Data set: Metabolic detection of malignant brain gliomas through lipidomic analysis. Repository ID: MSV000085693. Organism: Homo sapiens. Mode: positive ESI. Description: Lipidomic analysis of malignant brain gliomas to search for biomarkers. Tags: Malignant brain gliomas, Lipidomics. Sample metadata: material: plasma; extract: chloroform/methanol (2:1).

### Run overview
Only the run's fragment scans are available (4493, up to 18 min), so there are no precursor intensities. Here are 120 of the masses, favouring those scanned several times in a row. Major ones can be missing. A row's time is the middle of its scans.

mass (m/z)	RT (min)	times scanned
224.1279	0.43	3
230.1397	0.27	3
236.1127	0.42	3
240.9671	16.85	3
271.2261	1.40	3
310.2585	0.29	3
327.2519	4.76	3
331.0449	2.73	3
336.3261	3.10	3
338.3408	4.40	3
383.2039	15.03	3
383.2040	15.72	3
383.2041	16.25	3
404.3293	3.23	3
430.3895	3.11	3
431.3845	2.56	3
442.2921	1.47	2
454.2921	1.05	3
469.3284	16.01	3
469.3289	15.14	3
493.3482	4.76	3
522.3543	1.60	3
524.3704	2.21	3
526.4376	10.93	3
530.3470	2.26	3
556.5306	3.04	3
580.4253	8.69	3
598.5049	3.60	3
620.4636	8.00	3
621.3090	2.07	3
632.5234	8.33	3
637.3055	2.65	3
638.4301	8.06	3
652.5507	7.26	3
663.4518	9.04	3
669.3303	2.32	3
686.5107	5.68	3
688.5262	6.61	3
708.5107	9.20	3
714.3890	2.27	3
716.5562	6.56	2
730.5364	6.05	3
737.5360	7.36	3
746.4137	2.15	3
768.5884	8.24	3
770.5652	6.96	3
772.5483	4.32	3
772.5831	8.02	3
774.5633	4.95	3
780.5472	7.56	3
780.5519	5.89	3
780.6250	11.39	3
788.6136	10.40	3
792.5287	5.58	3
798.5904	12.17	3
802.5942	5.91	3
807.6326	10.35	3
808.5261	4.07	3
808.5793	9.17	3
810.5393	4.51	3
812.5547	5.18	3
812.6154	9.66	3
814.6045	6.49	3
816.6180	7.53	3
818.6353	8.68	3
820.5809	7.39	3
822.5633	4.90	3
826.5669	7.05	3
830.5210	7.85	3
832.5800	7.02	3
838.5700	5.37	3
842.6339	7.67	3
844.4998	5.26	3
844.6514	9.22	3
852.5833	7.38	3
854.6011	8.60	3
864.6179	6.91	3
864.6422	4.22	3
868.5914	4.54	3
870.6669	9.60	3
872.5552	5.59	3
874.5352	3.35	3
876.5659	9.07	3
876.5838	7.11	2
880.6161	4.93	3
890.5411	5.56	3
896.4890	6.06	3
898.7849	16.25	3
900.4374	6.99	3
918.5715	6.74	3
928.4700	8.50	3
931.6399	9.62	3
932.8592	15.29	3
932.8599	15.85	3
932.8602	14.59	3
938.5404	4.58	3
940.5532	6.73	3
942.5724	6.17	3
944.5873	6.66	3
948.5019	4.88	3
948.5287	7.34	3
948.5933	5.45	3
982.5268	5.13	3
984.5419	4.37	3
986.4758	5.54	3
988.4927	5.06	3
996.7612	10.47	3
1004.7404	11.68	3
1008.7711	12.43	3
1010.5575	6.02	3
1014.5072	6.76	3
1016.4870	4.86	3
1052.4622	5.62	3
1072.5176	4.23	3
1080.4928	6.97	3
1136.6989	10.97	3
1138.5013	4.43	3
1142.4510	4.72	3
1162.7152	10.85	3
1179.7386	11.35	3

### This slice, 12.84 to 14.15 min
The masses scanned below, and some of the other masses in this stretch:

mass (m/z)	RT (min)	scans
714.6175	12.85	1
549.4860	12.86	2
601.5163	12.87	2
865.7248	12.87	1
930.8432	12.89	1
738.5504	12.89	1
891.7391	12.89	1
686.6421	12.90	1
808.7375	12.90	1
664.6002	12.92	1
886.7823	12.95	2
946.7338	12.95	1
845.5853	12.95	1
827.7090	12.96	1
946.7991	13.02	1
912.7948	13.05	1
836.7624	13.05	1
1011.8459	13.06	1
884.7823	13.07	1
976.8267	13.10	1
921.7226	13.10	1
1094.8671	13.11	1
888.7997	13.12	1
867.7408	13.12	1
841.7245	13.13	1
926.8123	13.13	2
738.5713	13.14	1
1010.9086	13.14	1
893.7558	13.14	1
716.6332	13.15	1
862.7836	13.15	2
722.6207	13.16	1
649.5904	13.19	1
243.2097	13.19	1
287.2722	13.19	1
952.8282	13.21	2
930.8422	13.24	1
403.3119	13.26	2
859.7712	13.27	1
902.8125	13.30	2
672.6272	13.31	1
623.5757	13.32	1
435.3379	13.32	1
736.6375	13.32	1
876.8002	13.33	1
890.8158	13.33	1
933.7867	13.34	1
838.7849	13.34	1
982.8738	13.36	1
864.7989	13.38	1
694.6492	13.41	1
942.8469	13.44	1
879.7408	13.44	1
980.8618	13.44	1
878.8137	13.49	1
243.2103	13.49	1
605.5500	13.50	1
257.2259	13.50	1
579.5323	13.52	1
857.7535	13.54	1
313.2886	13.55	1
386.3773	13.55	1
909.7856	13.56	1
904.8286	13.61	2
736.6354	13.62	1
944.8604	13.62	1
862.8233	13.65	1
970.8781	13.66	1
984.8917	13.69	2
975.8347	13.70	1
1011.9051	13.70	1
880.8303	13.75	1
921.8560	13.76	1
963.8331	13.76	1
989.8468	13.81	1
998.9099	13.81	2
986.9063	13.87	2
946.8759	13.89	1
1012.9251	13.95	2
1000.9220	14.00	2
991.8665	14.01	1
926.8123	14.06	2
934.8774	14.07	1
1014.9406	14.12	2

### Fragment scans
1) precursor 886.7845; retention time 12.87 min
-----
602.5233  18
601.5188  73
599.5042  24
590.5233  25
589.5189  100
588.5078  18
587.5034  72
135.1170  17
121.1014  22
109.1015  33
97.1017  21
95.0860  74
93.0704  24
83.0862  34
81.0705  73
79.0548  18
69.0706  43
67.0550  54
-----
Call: Lipid: TG 53:4 (C56H100O6, [M+NH4]+). Only the total of carbons and double bonds is known.
Assigned peaks: 67.0550 C5H7+ | 69.0706 C5H9+ | 79.0548 C6H7+ | 81.0705 C6H9+ | 83.0862 C6H11+ | 93.0704 C7H9+ | 95.0860 C7H11+ | 97.1017 C7H13+ | 109.1015 C8H13+ | 121.1014 C9H13+ | 135.1170 C10H15+ | 587.5034 C38H67O4+ | 589.5189 C38H69O4+ | 599.5042 C39H67O4+ | 601.5188 C39H69O4+

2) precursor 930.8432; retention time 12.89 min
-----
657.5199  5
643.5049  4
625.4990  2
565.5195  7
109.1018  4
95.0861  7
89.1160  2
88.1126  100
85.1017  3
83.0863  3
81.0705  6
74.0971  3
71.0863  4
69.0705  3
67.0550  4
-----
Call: By mass alone: 95.0861 C7H11+, 88.1126 C5H14N+, 81.0705 C6H9+.

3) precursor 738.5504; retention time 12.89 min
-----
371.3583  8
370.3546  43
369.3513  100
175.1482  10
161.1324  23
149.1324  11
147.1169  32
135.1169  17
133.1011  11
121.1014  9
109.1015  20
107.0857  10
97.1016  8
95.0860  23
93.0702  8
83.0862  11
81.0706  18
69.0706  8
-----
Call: By mass alone: 161.1324 C12H17+, 149.1324 C11H17+, 147.1169 C11H15+, 135.1169 C10H15+, 133.1011 C10H13+, 121.1014 C9H13+, 109.1015 C8H13+, 107.0857 C8H11+, 97.1016 C7H13+, 95.0860 C7H11+, 93.0702 C7H9+, 83.0862 C6H11+, 81.0706 C6H9+, 69.0706 C5H9+.

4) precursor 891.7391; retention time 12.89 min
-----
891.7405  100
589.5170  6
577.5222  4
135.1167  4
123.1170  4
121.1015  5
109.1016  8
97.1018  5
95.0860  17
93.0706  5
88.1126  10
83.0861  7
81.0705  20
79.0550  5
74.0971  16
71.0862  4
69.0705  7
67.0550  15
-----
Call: Elutes with scan 1, and the two masses fit one molecule, C56H100O6, as [M+NH4]+ there and [M+Na]+ here. That would make the ion C56H100NaO6+.
Assigned peaks: 67.0550 C5H7+ | 69.0705 C5H9+ | 71.0862 C5H11+ | 79.0550 C6H7+ | 81.0705 C6H9+ | 83.0861 C6H11+ | 93.0706 C7H9+ | 95.0860 C7H11+ | 97.1018 C7H13+ | 109.1016 C8H13+ | 121.1015 C9H13+ | 123.1170 C9H15+ | 135.1167 C10H15+ | 577.5222 C37H69O4+ | 589.5170 C36H70NaO4+ | 891.7405 precursor

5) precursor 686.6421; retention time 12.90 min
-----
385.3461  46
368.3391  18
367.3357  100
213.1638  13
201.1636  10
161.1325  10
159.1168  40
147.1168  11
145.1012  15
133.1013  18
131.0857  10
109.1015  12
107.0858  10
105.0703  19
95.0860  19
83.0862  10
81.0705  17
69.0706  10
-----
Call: [M+NH4]+ of C45H80O3; a weak lead is CCCCCCCCCCCCCCCCCC(=O)OC1CCC2(C)C3CCC4(C)C(C(C)CCCC(C)C)CCC4C3CC3OC32C1 or something close to it. (p = 0.52). Likely class: Steroids and steroid derivatives.
Chance of each structure for C45H80O3 [M+NH4]+: 19% CCCCCCCCCCCCCCCCCC(=O)OC1CCC2(C)C3CCC4(C)C(C(C)CCCC(C)C)CCC4C3CC3OC32C1 | 8% CCCCCCCCCCCCCCCCCC(=O)OC1CC(O)CC2=CCC3C4CCC(C(C)CCCC(C)C)C4(C)CCC3C21C | 5% CCCCCCCCCCCCCCCCCC(=O)OC1CCC2(C)C(=CC(O)C3C2CCC2(C)C(C(C)CCCC(C)C)CCC32)C1 | 68% not listed
Assigned peaks: 69.0706 C5H9+ | 81.0705 C6H9+ | 83.0862 C6H11+ | 95.0860 C7H11+ | 105.0703 C8H9+ | 107.0858 C8H11+ | 109.1015 C8H13+ | 131.0857 C10H11+ | 133.1013 C10H13+ | 145.1012 C11H13+ | 147.1168 C11H15+ | 159.1168 C12H15+ | 161.1325 C12H17+ | 201.1636 C15H21+ | 213.1638 C16H21+ | 367.3357 C27H43+ | 385.3461 C27H45O+

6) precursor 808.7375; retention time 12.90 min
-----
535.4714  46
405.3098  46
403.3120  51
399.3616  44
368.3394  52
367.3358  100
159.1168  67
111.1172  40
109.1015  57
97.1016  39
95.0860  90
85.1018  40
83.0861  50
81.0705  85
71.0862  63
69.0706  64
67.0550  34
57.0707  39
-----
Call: Ion formula C50H98NO6+; adduct and structure open. (p = 0.95). Likely class: Glycerolipids.
Assigned peaks: 57.0707 C4H9+ | 67.0550 C5H7+ | 69.0706 C5H9+ | 71.0862 C5H11+ | 81.0705 C6H9+ | 83.0861 C6H11+ | 85.1018 C6H13+ | 95.0860 C7H11+ | 97.1016 C7H13+ | 109.1015 C8H13+ | 111.1172 C8H15+ | 159.1168 C12H15+ | 367.3358 C27H43+ | 399.3616 C28H47O+ | 535.4714 C34H63O4+

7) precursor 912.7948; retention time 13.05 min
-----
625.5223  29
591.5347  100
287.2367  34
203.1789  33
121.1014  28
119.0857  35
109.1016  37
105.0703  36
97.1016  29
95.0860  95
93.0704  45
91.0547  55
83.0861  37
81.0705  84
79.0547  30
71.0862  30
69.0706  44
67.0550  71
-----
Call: Level 3: TG 55:5 | C58H102O6 | [M+NH4]+.
Assigned peaks: 67.0550 C5H7+ | 69.0706 C5H9+ | 71.0862 C5H11+ | 79.0547 C6H7+ | 81.0705 C6H9+ | 83.0861 C6H11+ | 91.0547 C7H7+ | 93.0704 C7H9+ | 95.0860 C7H11+ | 97.1016 C7H13+ | 105.0703 C8H9+ | 109.1016 C8H13+ | 119.0857 C9H11+ | 121.1014 C9H13+ | 287.2367 C20H31O+ | 591.5347 C38H71O4+ | 625.5223 C41H69O4+

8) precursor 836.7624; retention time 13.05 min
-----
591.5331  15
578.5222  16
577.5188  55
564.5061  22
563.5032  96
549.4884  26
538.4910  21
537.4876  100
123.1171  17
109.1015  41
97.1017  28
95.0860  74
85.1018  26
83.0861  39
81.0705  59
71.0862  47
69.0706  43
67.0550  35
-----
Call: Likely formula C52H98O6 ([M+NH4]+, ion C52H102NO6+). (p = 0.99). Likely class: Glycerolipids.
Assigned peaks: 67.0550 C5H7+ | 69.0706 C5H9+ | 71.0862 C5H11+ | 81.0705 C6H9+ | 83.0861 C6H11+ | 85.1018 C6H13+ | 95.0860 C7H11+ | 97.1017 C7H13+ | 109.1015 C8H13+ | 123.1171 C9H15+ | 537.4876 C34H65O4+ | 549.4884 C35H65O4+ | 563.5032 C36H67O4+ | 577.5188 C37H69O4+ | 591.5331 C38H71O4+

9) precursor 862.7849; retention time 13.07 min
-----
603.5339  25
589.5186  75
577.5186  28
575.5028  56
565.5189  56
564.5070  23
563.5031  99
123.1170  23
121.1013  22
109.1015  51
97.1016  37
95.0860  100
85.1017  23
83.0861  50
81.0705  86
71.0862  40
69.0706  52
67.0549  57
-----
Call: Level 3: TG 51:2 | C54H100O6 | [M+NH4]+.
Assigned peaks: 67.0549 C5H7+ | 69.0706 C5H9+ | 71.0862 C5H11+ | 81.0705 C6H9+ | 83.0861 C6H11+ | 85.1017 C6H13+ | 95.0860 C7H11+ | 97.1016 C7H13+ | 109.1015 C8H13+ | 121.1013 C9H13+ | 123.1170 C9H15+ | 563.5031 C36H67O4+ | 565.5189 C36H69O4+ | 575.5028 C37H67O4+ | 577.5186 C37H69O4+ | 589.5186 C38H69O4+ | 603.5339 C39H71O4+

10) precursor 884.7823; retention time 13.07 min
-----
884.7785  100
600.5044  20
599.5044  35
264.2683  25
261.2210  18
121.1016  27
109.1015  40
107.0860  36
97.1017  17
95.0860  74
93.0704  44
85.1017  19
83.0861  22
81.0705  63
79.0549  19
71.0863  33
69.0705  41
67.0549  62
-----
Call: By mass alone: 121.1016 C9H13+, 109.1015 C8H13+, 107.0860 C8H11+, 97.1017 C7H13+, 95.0860 C7H11+, 93.0704 C7H9+, 85.1017 C6H13+, 83.0861 C6H11+, 81.0705 C6H9+, 79.0549 C6H7+, 71.0863 C5H11+, 69.0705 C5H9+, 67.0549 C5H7+.

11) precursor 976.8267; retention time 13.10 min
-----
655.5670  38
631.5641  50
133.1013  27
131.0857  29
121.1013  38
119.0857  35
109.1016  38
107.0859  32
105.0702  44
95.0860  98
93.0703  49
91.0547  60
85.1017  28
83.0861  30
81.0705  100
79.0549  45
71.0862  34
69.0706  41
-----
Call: Ion formula C63H110NO6+; adduct and structure open. A better scan would help confirm this. (p = 0.92).
Assigned peaks: 69.0706 C5H9+ | 71.0862 C5H11+ | 79.0549 C6H7+ | 81.0705 C6H9+ | 83.0861 C6H11+ | 85.1017 C6H13+ | 91.0547 C7H7+ | 93.0703 C7H9+ | 95.0860 C7H11+ | 105.0702 C8H9+ | 107.0859 C8H11+ | 109.1016 C8H13+ | 119.0857 C9H11+ | 121.1013 C9H13+ | 131.0857 C10H11+ | 133.1013 C10H13+ | 655.5670 C43H75O4+

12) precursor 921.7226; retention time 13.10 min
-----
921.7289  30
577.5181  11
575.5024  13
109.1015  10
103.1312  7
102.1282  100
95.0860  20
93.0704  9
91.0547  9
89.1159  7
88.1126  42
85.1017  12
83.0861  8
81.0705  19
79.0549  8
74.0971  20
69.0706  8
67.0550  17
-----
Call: By mass alone: 109.1015 C8H13+, 102.1282 C6H16N+, 95.0860 C7H11+, 93.0704 C7H9+, 91.0547 C7H7+, 88.1126 C5H14N+, 85.1017 C6H13+, 83.0861 C6H11+, 81.0705 C6H9+, 79.0549 C6H7+, 74.0971 C4H12N+, 69.0706 C5H9+, 67.0550 C5H7+.

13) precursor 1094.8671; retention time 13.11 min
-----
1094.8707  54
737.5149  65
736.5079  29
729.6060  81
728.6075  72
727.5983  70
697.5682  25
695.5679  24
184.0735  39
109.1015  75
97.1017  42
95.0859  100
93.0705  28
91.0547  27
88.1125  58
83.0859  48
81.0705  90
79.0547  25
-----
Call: By mass alone: 109.1015 C8H13+, 97.1017 C7H13+, 95.0859 C7H11+, 93.0705 C7H9+, 91.0547 C7H7+, 88.1125 C5H14N+, 83.0859 C6H11+, 81.0705 C6H9+, 79.0547 C6H7+. Commonly read as 91.0547 (benzyl or tropylium), though other structures fit.

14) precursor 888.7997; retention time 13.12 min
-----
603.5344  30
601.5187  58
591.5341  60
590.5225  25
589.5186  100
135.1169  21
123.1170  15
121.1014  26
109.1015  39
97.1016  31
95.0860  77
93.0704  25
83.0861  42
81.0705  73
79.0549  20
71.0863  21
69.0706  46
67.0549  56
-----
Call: Lipid: TG 53:3 (C56H102O6, [M+NH4]+).
Assigned peaks: 67.0549 C5H7+ | 69.0706 C5H9+ | 71.0863 C5H11+ | 79.0549 C6H7+ | 81.0705 C6H9+ | 83.0861 C6H11+ | 93.0704 C7H9+ | 95.0860 C7H11+ | 97.1016 C7H13+ | 109.1015 C8H13+ | 121.1014 C9H13+ | 123.1170 C9H15+ | 135.1169 C10H15+ | 589.5186 C38H69O4+ | 591.5341 C38H71O4+ | 601.5187 C39H69O4+ | 603.5344 C39H71O4+

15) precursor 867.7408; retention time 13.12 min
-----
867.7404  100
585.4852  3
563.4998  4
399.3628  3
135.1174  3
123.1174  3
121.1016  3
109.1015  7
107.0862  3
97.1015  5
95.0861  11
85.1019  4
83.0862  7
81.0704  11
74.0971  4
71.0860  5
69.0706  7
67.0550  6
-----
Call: Elutes with scan 9, and the two masses fit one molecule, C54H100O6, as [M+NH4]+ there and [M+Na]+ here. So this ion is probably C54H100NaO6+.
Assigned peaks: 67.0550 C5H7+ | 69.0706 C5H9+ | 71.0860 C5H11+ | 81.0704 C6H9+ | 83.0862 C6H11+ | 85.1019 C6H13+ | 95.0861 C7H11+ | 97.1015 C7H13+ | 107.0862 C8H11+ | 109.1015 C8H13+ | 121.1016 C9H13+ | 123.1174 C9H15+ | 135.1174 C10H15+ | 563.4998 C34H68NaO4+ | 585.4852 C36H66NaO4+ | 867.7404 precursor

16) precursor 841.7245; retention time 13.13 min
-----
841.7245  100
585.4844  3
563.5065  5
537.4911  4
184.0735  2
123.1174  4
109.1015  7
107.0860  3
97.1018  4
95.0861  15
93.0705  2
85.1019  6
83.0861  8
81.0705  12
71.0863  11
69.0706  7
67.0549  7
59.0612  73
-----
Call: Ion formula C52H98NaO6+; adduct and structure open.

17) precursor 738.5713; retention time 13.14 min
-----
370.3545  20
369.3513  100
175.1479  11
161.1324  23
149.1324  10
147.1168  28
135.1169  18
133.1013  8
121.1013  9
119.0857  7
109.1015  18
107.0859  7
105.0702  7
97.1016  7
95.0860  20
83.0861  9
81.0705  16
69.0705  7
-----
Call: Formula candidates: C39H80NO11+ 0.52. Under C39H80NO11+: fragment formulas: 369.3513 C27H45+, 175.1479 C13H19+, 161.1324 C12H17+, 149.1324 C11H17+, 147.1168 C11H15+, 135.1169 C10H15+, 133.1013 C10H13+, 121.1013 C9H13+, 119.0857 C9H11+, 109.1015 C8H13+, 107.0859 C8H11+, 105.0702 C8H9+, 97.1016 C7H13+, 95.0860 C7H11+, 83.0861 C6H11+, 81.0705 C6H9+, 69.0705 C5H9+.

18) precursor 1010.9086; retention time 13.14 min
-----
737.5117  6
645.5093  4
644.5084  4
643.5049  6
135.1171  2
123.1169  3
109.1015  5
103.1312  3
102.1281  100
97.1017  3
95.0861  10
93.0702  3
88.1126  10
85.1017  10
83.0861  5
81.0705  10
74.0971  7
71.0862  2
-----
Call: Best ion formula, uncertain: C65H120NO6+. A better scan would help confirm this. (p = 0.72).
Assigned peaks: 81.0705 C6H9+ | 83.0861 C6H11+ | 85.1017 C6H13+ | 95.0861 C7H11+ | 109.1015 C8H13+

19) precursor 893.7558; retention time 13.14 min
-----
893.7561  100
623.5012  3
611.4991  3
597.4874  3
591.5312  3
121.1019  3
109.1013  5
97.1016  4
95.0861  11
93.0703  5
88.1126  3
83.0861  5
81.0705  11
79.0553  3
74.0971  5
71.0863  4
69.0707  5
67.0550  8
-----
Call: Appears at about the same time as scan 14, and the two masses fit one molecule, C56H102O6, as [M+NH4]+ there and [M+Na]+ here. The ion is then C56H102NaO6+.
Assigned peaks: 67.0550 C5H7+ | 69.0707 C5H9+ | 71.0863 C5H11+ | 79.0553 C6H7+ | 81.0705 C6H9+ | 83.0861 C6H11+ | 93.0703 C7H9+ | 95.0861 C7H11+ | 97.1016 C7H13+ | 109.1013 C8H13+ | 121.1019 C9H13+ | 591.5312 C36H72NaO4+ | 623.5012 C39H68NaO4+ | 893.7561 precursor

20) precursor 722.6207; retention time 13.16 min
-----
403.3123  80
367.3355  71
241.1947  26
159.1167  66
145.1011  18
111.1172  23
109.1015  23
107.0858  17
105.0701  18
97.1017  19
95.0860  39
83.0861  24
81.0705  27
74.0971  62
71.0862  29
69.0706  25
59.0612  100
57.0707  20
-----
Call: By mass alone: 159.1167 C12H15+, 145.1011 C11H13+, 111.1172 C8H15+, 109.1015 C8H13+, 107.0858 C8H11+, 105.0701 C8H9+, 97.1017 C7H13+, 95.0860 C7H11+, 83.0861 C6H11+, 81.0705 C6H9+, 74.0971 C4H12N+, 71.0862 C5H11+, 69.0706 C5H9+, 59.0612 C2H7N2+, 57.0707 C4H9+.

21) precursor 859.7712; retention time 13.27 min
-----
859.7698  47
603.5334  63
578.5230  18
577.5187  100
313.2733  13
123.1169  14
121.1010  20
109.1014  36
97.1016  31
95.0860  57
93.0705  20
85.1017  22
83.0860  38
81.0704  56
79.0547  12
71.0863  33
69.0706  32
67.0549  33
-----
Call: Likely formula C55H102O6 ([M+H]+, ion C55H103O6+). (p = 0.99). Likely class: Glycerolipids.
Assigned peaks: 67.0549 C5H7+ | 69.0706 C5H9+ | 71.0863 C5H11+ | 79.0547 C6H7+ | 81.0704 C6H9+ | 83.0860 C6H11+ | 85.1017 C6H13+ | 93.0705 C7H9+ | 95.0860 C7H11+ | 97.1016 C7H13+ | 109.1014 C8H13+ | 121.1010 C9H13+ | 123.1169 C9H15+ | 313.2733 C19H37O3+ | 577.5187 C37H69O4+ | 603.5334 C39H71O4+ | 859.7698 precursor

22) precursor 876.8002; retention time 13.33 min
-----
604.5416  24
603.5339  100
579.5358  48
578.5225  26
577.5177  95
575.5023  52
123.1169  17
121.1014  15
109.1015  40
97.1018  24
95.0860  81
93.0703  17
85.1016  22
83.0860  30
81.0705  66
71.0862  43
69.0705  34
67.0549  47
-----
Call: Comes out with scan 21, and together they fit one molecule, C55H102O6, as [M+H]+ there and [M+NH4]+ here. Level 3: TG 52:2 | C55H102O6 | [M+NH4]+.
Assigned peaks: 67.0549 C5H7+ | 69.0705 C5H9+ | 71.0862 C5H11+ | 81.0705 C6H9+ | 83.0860 C6H11+ | 85.1016 C6H13+ | 93.0703 C7H9+ | 95.0860 C7H11+ | 97.1018 C7H13+ | 109.1015 C8H13+ | 121.1014 C9H13+ | 123.1169 C9H15+ | 575.5023 C37H67O4+ | 577.5177 C37H69O4+ | 579.5358 C37H71O4+ | 603.5339 C39H71O4+ | 604.5416 C39H72O4+•

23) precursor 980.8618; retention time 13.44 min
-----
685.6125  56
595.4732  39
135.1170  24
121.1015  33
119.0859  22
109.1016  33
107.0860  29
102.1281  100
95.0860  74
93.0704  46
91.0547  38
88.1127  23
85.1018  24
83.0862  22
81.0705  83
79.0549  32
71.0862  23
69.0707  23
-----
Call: Ion formula C63H114NO6+; adduct and structure open. (p = 0.93). Likely class: Glycerolipids.
Assigned peaks: 69.0707 C5H9+ | 71.0862 C5H11+ | 79.0549 C6H7+ | 81.0705 C6H9+ | 83.0862 C6H11+ | 85.1018 C6H13+ | 91.0547 C7H7+ | 93.0704 C7H9+ | 95.0860 C7H11+ | 107.0860 C8H11+ | 109.1016 C8H13+ | 119.0859 C9H11+ | 121.1015 C9H13+ | 135.1170 C10H15+ | 595.4732 C39H63O4+ | 685.6125 C45H81O4+

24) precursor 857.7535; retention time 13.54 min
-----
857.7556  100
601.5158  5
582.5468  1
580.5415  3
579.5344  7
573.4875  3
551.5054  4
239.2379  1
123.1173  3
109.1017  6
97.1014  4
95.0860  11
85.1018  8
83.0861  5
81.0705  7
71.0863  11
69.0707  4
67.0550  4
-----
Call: Best ion formula, uncertain: C53H102NaO6+.
Assigned peaks: 67.0550 C5H7+ | 69.0707 C5H9+ | 71.0863 C5H11+ | 81.0705 C6H9+ | 83.0861 C6H11+ | 85.1018 C6H13+ | 95.0860 C7H11+ | 97.1014 C7H13+ | 109.1017 C8H13+ | 123.1173 C9H15+ | 239.2379 C16H31O+ | 573.4875 C35H66NaO4+ | 601.5158 C37H70NaO4+ | 857.7556 precursor

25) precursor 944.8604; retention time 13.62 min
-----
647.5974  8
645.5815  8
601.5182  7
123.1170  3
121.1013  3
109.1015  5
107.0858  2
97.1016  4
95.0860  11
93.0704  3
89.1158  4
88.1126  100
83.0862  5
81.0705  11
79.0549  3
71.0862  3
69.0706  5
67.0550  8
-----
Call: Ion formula C60H114NO6+; adduct and structure open. (p = 0.99). Likely class: Glycerolipids.
Assigned peaks: 67.0550 C5H7+ | 69.0706 C5H9+ | 81.0705 C6H9+ | 83.0862 C6H11+ | 95.0860 C7H11+ | 109.1015 C8H13+ | 601.5182 C39H69O4+ | 645.5815 C42H77O4+ | 647.5974 C42H79O4+

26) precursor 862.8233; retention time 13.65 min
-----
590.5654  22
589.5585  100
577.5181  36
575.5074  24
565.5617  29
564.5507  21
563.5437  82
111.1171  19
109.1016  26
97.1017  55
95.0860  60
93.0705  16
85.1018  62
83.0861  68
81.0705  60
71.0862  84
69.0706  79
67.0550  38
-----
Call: Ion formula C55H108NO5+; adduct and structure open. (p = 0.90).
Assigned peaks: 67.0550 C5H7+ | 69.0706 C5H9+ | 71.0862 C5H11+ | 81.0705 C6H9+ | 83.0861 C6H11+ | 85.1018 C6H13+ | 93.0705 C7H9+ | 95.0860 C7H11+ | 97.1017 C7H13+ | 109.1016 C8H13+ | 111.1171 C8H15+ | 563.5437 C37H71O3+ | 577.5181 C37H69O4+ | 589.5585 C39H73O3+

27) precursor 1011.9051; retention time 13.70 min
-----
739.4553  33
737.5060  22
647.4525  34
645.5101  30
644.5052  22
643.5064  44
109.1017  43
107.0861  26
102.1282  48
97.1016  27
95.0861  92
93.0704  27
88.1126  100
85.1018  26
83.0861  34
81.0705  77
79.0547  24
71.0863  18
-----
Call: Ion formula C64H119N2O6+; adduct and structure open. This ion alone may not settle the call. (p = 0.94).
Assigned peaks: 71.0863 C5H11+ | 79.0547 C6H7+ | 81.0705 C6H9+ | 83.0861 C6H11+ | 85.1018 C6H13+ | 88.1126 C5H14N+ | 93.0704 C7H9+ | 95.0861 C7H11+ | 97.1016 C7H13+ | 102.1282 C6H16N+ | 107.0861 C8H11+ | 109.1017 C8H13+ | 643.5064 C39H67N2O5+ | 644.5052 C40H68O6+• | 645.5101 C40H69O6+

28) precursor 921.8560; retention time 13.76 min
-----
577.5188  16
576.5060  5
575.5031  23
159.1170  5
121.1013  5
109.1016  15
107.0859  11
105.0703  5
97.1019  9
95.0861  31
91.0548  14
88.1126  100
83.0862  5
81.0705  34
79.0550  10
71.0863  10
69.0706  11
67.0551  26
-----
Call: Ion formula C57H113N2O6+; adduct and structure open. This ion alone may not settle the call. (p = 0.91).
Assigned peaks: 67.0551 C5H7+ | 69.0706 C5H9+ | 71.0863 C5H11+ | 79.0550 C6H7+ | 81.0705 C6H9+ | 83.0862 C6H11+ | 88.1126 C5H14N+ | 91.0548 C7H7+ | 95.0861 C7H11+ | 97.1019 C7H13+ | 105.0703 C8H9+ | 107.0859 C8H11+ | 109.1016 C8H13+ | 121.1013 C9H13+ | 159.1170 C12H15+ | 575.5031 C32H67N2O6+

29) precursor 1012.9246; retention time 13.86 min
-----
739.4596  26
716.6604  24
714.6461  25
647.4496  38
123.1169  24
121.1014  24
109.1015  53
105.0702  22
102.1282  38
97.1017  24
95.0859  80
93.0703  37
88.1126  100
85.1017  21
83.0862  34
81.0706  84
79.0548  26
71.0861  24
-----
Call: By mass alone: 123.1169 C9H15+, 121.1014 C9H13+, 109.1015 C8H13+, 105.0702 C8H9+, 102.1282 C6H16N+, 97.1017 C7H13+, 95.0859 C7H11+, 93.0703 C7H9+, 88.1126 C5H14N+, 85.1017 C6H13+, 83.0862 C6H11+, 81.0706 C6H9+, 79.0548 C6H7+, 71.0861 C5H11+.

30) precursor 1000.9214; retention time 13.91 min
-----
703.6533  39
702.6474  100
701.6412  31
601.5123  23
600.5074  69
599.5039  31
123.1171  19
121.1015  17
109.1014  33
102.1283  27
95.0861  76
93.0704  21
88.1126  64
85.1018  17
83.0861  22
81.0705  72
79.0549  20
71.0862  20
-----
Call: Best ion formula, uncertain: C64H120NO6+. The selected precursor is its M+2 isotope peak. (p = 0.87)

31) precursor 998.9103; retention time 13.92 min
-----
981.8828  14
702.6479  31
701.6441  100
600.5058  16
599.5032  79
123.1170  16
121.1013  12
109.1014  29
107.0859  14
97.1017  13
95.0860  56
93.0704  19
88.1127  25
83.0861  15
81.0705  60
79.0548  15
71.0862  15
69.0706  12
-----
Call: Ion formula C64H120NO6+; adduct and structure open. (p = 1.00). Likely class: Glycerolipids.
Assigned peaks: 69.0706 C5H9+ | 71.0862 C5H11+ | 79.0548 C6H7+ | 81.0705 C6H9+ | 83.0861 C6H11+ | 93.0704 C7H9+ | 95.0860 C7H11+ | 97.1017 C7H13+ | 107.0859 C8H11+ | 109.1014 C8H13+ | 121.1013 C9H13+ | 123.1170 C9H15+ | 599.5032 C39H67O4+ | 701.6441 C46H85O4+ | 981.8828 C64H117O6+ (NH3 lost)

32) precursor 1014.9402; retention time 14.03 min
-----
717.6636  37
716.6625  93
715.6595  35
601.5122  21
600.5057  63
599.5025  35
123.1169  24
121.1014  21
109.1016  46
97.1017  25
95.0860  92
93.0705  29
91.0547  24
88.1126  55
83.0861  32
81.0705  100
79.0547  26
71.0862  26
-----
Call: Ion formula C65H124NO6+; adduct and structure open. (p = 0.94).
Assigned peaks: 71.0862 C5H11+ | 79.0547 C6H7+ | 81.0705 C6H9+ | 83.0861 C6H11+ | 91.0547 C7H7+ | 93.0705 C7H9+ | 95.0860 C7H11+ | 97.1017 C7H13+ | 109.1016 C8H13+ | 121.1014 C9H13+ | 123.1169 C9H15+ | 715.6595 C47H87O4+

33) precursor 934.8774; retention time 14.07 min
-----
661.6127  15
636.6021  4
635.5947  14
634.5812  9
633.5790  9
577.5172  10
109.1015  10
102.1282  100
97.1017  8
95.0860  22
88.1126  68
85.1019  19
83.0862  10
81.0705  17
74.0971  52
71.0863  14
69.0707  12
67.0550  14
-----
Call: Best ion formula, uncertain: C59H116NO6+. (p = 0.61).
Assigned peaks: 67.0550 C5H7+ | 69.0707 C5H9+ | 71.0863 C5H11+ | 81.0705 C6H9+ | 83.0862 C6H11+ | 85.1019 C6H13+ | 95.0860 C7H11+ | 97.1017 C7H13+ | 109.1015 C8H13+ | 634.5812 C40H76NO4+ | 661.6127 C43H81O4+

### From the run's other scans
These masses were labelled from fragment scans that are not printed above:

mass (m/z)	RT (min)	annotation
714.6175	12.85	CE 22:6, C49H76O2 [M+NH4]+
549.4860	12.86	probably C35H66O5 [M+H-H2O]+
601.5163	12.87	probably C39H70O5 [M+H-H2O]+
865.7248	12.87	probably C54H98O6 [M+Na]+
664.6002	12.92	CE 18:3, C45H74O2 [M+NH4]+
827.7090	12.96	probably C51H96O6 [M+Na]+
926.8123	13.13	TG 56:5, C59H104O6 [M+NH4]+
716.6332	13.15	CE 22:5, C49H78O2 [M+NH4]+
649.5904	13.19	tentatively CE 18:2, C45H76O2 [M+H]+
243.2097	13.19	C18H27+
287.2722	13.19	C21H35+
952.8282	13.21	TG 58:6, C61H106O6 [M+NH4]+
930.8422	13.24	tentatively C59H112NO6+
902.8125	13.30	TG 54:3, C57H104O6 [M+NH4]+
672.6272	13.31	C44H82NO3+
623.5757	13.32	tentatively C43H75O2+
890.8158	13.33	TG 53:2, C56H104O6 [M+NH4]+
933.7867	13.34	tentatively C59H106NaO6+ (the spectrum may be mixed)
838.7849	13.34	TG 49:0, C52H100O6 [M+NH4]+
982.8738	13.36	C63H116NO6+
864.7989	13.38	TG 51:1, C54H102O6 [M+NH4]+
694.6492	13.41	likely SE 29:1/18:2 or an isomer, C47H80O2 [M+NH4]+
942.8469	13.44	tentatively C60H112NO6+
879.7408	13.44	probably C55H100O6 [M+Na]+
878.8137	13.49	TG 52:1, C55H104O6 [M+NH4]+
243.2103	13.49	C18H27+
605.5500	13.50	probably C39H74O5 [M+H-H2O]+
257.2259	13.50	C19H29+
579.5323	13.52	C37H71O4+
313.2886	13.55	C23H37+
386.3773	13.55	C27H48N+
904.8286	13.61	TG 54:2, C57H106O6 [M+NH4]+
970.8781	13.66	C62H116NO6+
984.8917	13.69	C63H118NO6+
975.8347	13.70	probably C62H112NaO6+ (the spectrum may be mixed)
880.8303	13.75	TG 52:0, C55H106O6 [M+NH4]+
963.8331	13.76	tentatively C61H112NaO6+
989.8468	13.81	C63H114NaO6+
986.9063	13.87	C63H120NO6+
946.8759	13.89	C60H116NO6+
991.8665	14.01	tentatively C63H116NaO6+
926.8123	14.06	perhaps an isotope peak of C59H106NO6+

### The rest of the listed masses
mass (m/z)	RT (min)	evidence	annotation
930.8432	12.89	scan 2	unknown
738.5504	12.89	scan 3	unknown
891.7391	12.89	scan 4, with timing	probably [M+Na]+ of the molecule that gives 886.7823 (TG 53:4)
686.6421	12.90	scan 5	tentatively CCCCCCCCCCCCCCCCCC(=O)OC1CCC2(C)C3CCC4(C)C(C(C)CCCC(C)C)CCC4C3CC3OC32C1 or an isomer, C45H80O3 [M+NH4]+
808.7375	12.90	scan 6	C50H98NO6+
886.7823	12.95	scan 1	TG 53:4, C56H100O6 [M+NH4]+
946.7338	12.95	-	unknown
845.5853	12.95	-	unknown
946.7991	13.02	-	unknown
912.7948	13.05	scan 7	TG 55:5, C58H102O6 [M+NH4]+
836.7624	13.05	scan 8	probably C52H98O6 [M+NH4]+
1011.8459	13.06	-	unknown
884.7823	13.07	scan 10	unknown
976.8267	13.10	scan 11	probably C63H110NO6+
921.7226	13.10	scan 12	unknown
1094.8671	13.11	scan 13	unknown
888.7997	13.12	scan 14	TG 53:3, C56H102O6 [M+NH4]+
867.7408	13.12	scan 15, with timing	probably [M+Na]+ of the molecule that gives 862.7836 (TG 51:2)
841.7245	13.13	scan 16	probably C52H98NaO6+
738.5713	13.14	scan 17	unknown
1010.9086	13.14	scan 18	tentatively C65H120NO6+
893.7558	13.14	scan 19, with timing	probably [M+Na]+ of the molecule that gives 888.7997 (TG 53:3)
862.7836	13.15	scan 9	TG 51:2, C54H100O6 [M+NH4]+
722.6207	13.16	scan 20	unknown
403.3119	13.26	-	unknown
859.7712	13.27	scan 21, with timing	probably [M+H]+ of the molecule that gives 876.8002 (TG 52:2)
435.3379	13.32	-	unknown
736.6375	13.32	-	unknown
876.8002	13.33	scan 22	TG 52:2, C55H102O6 [M+NH4]+
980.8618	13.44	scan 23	C63H114NO6+
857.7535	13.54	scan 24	tentatively C53H102NaO6+
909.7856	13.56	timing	probably [M+Na]+ of the molecule that gives 904.8286 (TG 54:2)
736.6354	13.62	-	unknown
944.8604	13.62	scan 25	C60H114NO6+
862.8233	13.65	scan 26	C55H108NO5+
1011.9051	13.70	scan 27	probably C64H119N2O6+
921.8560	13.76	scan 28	probably C57H113N2O6+
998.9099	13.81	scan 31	C64H120NO6+
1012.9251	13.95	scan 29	unknown
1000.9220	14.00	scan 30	perhaps an isotope peak of C64H120NO6+
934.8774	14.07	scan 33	tentatively C59H116NO6+
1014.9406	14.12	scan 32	C65H124NO6+

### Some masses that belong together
- At 12.95 min, 2 masses probably come from one molecule, TG 53:4 (C56H100O6): 886.7823 [M+NH4]+ and 891.7391 [M+Na]+.
- At 13.12 min, 2 masses probably come from one molecule, TG 53:3 (C56H102O6): 888.7997 [M+NH4]+ and 893.7558 [M+Na]+.
- At 13.15 min, 2 masses probably come from one molecule, TG 51:2 (C54H100O6): 862.7836 [M+NH4]+ and 867.7408 [M+Na]+.
- At 13.33 min, 2 masses probably come from one molecule, TG 52:2 (C55H102O6): 876.8002 [M+NH4]+ and 859.7712 [M+H]+.
- At 13.61 min, 2 masses probably come from one molecule, TG 54:2 (C57H106O6): 904.8286 [M+NH4]+ and 909.7856 [M+Na]+.